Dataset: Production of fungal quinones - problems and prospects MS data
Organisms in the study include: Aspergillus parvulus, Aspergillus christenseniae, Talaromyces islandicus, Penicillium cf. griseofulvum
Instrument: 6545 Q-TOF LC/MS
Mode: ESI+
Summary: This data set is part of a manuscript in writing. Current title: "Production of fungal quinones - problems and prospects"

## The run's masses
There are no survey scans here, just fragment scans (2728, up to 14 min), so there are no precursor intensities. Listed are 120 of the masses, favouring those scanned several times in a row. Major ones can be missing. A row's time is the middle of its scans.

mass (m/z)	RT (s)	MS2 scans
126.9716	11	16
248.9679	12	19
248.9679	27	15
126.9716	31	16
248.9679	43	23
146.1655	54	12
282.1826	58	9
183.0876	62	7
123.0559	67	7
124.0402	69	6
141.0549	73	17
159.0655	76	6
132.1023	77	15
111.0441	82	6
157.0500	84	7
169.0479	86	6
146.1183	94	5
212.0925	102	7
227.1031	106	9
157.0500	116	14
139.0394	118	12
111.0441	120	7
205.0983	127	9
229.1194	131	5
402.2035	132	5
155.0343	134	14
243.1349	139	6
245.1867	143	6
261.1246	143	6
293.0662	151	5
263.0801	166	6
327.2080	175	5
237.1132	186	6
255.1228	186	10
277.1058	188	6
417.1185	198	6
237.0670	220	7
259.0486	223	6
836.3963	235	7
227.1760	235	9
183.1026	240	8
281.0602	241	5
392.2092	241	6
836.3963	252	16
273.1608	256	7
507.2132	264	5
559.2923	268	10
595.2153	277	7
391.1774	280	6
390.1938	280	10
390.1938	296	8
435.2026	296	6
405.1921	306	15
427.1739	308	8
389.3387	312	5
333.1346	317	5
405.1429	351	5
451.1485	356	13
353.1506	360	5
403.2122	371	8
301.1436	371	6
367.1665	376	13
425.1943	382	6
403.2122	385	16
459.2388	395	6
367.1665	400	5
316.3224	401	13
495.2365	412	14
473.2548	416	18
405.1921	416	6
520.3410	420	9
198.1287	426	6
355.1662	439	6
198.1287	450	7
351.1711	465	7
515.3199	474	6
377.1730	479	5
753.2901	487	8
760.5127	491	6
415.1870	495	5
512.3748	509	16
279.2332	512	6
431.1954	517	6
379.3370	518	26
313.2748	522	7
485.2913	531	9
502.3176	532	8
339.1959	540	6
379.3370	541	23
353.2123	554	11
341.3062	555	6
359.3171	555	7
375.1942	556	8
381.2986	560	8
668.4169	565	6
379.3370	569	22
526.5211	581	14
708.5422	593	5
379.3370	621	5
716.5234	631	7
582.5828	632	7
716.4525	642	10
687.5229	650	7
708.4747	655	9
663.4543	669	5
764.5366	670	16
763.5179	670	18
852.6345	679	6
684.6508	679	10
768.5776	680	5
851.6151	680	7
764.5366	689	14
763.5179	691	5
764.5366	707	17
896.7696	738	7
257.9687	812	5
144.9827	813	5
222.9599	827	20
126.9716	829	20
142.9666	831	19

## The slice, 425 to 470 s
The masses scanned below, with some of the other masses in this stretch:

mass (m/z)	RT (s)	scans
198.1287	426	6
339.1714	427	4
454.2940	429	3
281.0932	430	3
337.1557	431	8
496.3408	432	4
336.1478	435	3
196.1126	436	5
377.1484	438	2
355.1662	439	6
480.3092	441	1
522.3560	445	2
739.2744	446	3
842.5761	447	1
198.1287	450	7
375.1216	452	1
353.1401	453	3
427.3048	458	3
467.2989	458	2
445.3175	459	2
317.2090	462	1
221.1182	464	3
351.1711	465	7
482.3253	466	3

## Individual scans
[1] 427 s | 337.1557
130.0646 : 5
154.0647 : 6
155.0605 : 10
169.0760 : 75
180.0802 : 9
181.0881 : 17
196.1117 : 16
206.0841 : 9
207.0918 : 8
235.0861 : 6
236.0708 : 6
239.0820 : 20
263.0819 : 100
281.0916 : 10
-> Likely formula C20H20N2O3 ([M+H]+, ion C20H21N2O3+).

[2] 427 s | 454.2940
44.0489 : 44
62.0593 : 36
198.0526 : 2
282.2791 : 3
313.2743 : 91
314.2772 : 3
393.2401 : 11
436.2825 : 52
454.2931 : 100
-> Fragments are those of a lysophosphatidylethanolamine. Mass fits LPE 16:0, C21H44NO7P, as [M+H]+.

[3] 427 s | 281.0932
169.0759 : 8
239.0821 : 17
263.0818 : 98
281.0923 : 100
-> Ion formula C16H13N2O3+; adduct and structure open.

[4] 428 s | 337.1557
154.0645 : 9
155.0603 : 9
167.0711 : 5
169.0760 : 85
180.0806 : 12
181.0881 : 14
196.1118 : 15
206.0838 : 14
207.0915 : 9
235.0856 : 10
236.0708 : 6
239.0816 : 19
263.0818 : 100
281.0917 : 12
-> Likely formula C20H20N2O3 ([M+H]+, ion C20H21N2O3+).

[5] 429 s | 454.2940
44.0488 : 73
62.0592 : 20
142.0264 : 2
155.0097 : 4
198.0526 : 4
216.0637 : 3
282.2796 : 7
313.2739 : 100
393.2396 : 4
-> [M+H]+ of LPE 16:0, C21H44NO7P (rule-based lipid annotation).

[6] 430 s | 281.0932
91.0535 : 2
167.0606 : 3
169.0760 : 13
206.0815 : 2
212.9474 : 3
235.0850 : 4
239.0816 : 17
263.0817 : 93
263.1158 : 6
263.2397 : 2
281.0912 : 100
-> Ion formula C16H13N2O3+; adduct and structure open.

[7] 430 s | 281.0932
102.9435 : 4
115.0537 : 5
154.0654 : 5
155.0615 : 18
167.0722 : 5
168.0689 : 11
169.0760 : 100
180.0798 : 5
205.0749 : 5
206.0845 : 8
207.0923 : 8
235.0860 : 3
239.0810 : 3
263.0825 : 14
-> Likely formula C16H12N2O3 ([M+H]+, ion C16H13N2O3+).

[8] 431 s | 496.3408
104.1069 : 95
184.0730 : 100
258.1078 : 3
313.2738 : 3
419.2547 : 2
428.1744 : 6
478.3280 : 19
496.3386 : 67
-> Level 3: LPC 16:0 | C24H50NO7P | [M+H]+. The spectrum gives chain length, not branching or attachment site.

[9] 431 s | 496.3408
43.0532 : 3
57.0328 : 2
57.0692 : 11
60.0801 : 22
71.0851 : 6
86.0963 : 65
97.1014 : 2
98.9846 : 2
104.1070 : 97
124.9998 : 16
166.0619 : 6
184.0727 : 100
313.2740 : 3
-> lysophosphatidylcholine; LPC 16:0; C24H50NO7P; [M+H]+.

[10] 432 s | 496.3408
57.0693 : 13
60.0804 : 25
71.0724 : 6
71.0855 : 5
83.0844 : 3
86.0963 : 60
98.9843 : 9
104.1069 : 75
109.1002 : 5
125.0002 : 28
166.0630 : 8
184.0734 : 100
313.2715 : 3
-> lysophosphatidylcholine; LPC 16:0; C24H50NO7P; [M+H]+.

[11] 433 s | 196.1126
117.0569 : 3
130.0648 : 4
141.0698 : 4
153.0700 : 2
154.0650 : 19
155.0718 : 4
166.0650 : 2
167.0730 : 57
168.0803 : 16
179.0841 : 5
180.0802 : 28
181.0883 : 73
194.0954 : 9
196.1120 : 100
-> Ion formula C14H14N+; adduct and structure open. Possibly formed in the source.

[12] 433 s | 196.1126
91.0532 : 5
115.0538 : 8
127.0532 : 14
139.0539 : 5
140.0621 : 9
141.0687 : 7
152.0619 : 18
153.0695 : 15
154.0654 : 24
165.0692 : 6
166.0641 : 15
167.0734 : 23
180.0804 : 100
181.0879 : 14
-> Ion formula C14H14N+; adduct and structure open.

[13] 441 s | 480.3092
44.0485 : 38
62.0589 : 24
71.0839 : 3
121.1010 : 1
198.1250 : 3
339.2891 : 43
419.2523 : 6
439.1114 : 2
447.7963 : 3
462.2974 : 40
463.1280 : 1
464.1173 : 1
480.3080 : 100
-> Fragments are those of a lysophosphatidylethanolamine. Mass fits LPE 18:1, C23H46NO7P, as [M+H]+.

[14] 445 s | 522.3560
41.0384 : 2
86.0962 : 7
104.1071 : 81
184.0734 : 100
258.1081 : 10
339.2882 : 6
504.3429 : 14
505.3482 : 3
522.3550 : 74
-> Level 3: LPC 18:1 | C26H52NO7P | [M+H]+.

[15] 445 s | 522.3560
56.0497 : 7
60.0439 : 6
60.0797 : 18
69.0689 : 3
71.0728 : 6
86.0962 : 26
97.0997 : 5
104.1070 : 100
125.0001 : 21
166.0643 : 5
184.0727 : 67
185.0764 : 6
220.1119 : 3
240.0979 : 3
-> Lipid: LPC 18:1 (C26H52NO7P, [M+H]+).

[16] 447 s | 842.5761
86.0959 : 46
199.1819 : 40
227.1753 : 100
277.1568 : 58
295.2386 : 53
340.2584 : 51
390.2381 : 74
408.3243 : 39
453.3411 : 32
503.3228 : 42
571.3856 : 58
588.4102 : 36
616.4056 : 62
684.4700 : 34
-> Likely formula C45H75N7O8 ([M+H]+, ion C45H76N7O8+).

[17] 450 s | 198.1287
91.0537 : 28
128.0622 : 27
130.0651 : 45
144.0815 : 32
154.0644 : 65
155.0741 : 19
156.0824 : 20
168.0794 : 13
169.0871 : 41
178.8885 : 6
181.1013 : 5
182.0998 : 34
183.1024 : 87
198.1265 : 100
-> Ion formula C14H16N+; adduct and structure open.

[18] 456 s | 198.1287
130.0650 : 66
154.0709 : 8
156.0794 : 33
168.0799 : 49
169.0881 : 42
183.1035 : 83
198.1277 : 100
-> Ion formula C14H16N+; adduct and structure open.

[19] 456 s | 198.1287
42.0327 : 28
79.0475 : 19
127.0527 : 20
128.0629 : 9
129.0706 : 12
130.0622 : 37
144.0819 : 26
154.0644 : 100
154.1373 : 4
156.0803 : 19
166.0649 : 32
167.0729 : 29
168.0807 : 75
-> Ion formula C14H16N+; adduct and structure open.

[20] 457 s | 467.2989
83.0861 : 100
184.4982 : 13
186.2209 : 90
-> Ion formula C24H44NaO7+; adduct and structure open. This ion alone may not settle the call. Much of the strong signal is not assigned to this ion.

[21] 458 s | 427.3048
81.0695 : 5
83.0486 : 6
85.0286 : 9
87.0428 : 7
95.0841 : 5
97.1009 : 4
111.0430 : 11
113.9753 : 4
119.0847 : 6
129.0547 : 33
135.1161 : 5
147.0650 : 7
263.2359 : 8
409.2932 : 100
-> Neutral losses: H2O to 409.2932. Likely formula C24H42O6 ([M+H]+, ion C24H43O6+).
Structure candidates for C24H42O6 [M+H]+, most likely first:
  CCCCCC=CCC=CCCCCCCCC(=O)OCC(O)C1OCC(O)C1O, p=0.33
  CCCCCCC(O)CC=CCCCCCCCC(=O)OC1COC2C(O)COC12, p=0.08
  CCCCCC=CCC=CCCCCCCCC(=O)OC(CO)C1OCC(O)C1O, p=0.05
  something else, p=0.54

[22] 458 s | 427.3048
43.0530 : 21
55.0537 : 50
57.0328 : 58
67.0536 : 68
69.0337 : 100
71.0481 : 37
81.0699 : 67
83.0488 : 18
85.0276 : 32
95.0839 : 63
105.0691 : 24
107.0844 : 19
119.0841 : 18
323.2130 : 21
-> Ion formula C24H43O6+; adduct and structure open.
Structure candidates for C24H42O6 [M+H]+, most likely first:
  CCCCCC=CCC=CCCCCCCCC(=O)OCC(O)C1OCC(O)C1O, p=0.13
  CCCCCC=CCC=CCCCCCCCC(=O)OC(CO)C1OCC(O)C1O, p=0.04
  something else, p=0.83

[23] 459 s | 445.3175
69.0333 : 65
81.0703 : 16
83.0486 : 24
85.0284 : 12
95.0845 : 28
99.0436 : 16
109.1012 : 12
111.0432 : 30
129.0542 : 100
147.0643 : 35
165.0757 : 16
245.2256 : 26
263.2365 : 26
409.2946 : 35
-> Neutral losses: 2 H2O to 409.2946. A weak lead: FA 18:2 ester of mannitol, C24H44O7, [M+H]+.

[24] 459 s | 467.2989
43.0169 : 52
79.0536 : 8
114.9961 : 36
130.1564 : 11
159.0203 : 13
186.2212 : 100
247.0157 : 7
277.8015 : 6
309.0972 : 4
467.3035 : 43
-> Appears at about the same time as scan 23, and together they fit one molecule, C24H44O7, as [M+H]+ there and [M+Na]+ here. The ion is then C24H44NaO7+.

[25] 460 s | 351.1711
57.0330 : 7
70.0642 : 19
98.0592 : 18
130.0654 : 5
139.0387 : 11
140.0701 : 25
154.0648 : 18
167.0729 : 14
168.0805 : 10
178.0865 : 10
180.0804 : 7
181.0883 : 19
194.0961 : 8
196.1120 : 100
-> Likely formula C21H22N2O3 ([M+H]+, ion C21H23N2O3+).

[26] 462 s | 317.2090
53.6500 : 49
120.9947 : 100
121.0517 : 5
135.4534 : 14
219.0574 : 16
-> Ion formula C18H30NaO3+; adduct and structure open. This ion alone may not settle the call. Much of the strong signal is not assigned to this ion.

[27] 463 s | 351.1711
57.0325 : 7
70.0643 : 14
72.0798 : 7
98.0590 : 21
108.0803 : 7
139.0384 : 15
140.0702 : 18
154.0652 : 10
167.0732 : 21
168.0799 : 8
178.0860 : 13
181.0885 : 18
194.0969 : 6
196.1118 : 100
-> Likely formula C21H22N2O3 ([M+H]+, ion C21H23N2O3+).

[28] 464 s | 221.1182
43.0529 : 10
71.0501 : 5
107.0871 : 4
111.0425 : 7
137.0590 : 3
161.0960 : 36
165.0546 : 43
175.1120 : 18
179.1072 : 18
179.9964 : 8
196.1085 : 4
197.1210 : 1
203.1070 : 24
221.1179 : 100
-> Likely formula C13H16O3 ([M+H]+, ion C13H17O3+).
Structure candidates for C13H16O3 [M+H]+, most likely first:
  CC(=O)C=CC12OC1(C)C=CC(=O)C2(C)C, p=0.29
  7-tert-butyl-1-oxaspiro[4.5]deca-6,9-diene-2,8-dione, CC(C)(C)C1=CC2(C=CC1=O)CCC(=O)O2, p=0.05
  something else, p=0.66

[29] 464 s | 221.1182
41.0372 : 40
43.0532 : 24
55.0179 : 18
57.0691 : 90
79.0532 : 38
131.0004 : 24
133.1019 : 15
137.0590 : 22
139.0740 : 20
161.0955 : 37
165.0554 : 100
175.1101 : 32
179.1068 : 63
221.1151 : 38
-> Neutral losses: C2H2O to 179.1068, CH2O2 to 175.1101, C4H8 to 165.0554, C2H4O2 to 161.0955. Likely formula C13H16O3 ([M+H]+, ion C13H17O3+).

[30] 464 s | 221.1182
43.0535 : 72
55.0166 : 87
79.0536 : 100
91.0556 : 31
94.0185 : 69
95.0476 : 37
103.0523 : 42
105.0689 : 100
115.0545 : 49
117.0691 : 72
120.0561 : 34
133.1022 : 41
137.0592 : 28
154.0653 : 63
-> Likely formula C13H16O3 ([M+H]+, ion C13H17O3+).

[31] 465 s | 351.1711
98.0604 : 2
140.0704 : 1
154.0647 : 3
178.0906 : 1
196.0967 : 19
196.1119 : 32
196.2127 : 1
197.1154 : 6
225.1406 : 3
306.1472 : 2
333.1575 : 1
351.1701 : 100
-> Likely formula C21H22N2O3 ([M+H]+, ion C21H23N2O3+).

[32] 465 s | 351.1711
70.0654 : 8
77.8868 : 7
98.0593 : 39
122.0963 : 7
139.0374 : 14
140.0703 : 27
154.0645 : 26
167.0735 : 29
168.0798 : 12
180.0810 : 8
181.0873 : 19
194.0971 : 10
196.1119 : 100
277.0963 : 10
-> Likely formula C21H22N2O3 ([M+H]+, ion C21H23N2O3+).

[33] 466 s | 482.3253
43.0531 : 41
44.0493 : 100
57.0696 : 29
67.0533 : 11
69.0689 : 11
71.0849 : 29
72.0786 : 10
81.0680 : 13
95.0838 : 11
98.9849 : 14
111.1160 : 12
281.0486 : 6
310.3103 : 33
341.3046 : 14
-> Neutral losses: C2H8NO4P to 341.3046. Probably LPE 18:0, C23H48NO7P, as [M+H]+.

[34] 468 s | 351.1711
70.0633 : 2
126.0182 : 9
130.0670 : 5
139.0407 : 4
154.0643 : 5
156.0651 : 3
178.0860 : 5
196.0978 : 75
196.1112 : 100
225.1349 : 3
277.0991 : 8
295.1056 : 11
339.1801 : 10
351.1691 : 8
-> Neutral losses: C4H8 to 295.1056. Likely formula C21H22N2O3 ([M+H]+, ion C21H23N2O3+).

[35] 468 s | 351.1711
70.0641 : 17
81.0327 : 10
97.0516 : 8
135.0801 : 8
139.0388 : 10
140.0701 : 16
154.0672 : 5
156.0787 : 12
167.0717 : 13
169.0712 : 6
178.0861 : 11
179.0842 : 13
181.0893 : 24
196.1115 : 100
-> Likely formula C21H22N2O3 ([M+H]+, ion C21H23N2O3+).

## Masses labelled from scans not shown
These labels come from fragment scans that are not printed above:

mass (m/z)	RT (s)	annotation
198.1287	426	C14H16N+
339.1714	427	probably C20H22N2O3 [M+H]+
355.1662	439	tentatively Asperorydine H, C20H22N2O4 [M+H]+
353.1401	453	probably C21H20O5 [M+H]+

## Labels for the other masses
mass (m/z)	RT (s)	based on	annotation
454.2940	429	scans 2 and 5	LPE 16:0, C21H44NO7P [M+H]+
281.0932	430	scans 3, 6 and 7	probably C16H12N2O3 [M+H]+
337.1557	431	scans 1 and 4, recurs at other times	probably C20H20N2O3 [M+H]+ (perhaps background, or a peak's tail)
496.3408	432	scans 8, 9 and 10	LPC 16:0, C24H50NO7P [M+H]+
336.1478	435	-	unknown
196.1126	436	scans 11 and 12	C14H14N+
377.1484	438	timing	probably [M+Na]+ of the molecule that gives 355.1662 (tentatively Asperorydine H)
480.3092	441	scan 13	LPE 18:1, C23H46NO7P [M+H]+
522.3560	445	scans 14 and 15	LPC 18:1, C26H52NO7P [M+H]+
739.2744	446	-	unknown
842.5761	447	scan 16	probably C45H75N7O8 [M+H]+
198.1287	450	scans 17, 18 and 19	C14H16N+
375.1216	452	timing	probably [M+Na]+ of the molecule that gives 353.1401 (C21H20O5)
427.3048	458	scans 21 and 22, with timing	probably [M+H-H2O]+ of the molecule that gives 445.3175 (tentatively FA 18:2 ester of mannitol)
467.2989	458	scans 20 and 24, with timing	probably [M+Na]+ of the molecule that gives 445.3175 (tentatively FA 18:2 ester of mannitol)
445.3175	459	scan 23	tentatively FA 18:2 ester of mannitol, C24H44O7 [M+H]+
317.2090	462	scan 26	probably C18H30NaO3+ (the spectrum may be mixed)
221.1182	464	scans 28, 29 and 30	probably C13H16O3 [M+H]+
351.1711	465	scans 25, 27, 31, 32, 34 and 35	probably C21H22N2O3 [M+H]+
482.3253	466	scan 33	likely LPE 18:0, C23H48NO7P [M+H]+

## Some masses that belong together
- At 439 s, 2 masses probably come from one molecule, tentatively Asperorydine H (C20H22N2O4): 355.1662 [M+H]+ and 377.1484 [M+Na]+.
- At 453 s, 2 masses probably come from one molecule, C21H20O5: 353.1401 [M+H]+ and 375.1216 [M+Na]+.
- At 459 s, 3 masses probably come from one molecule, tentatively FA 18:2 ester of mannitol (C24H44O7): 445.3175 [M+H]+, 467.2989 [M+Na]+ and 427.3048 [M+H-H2O]+.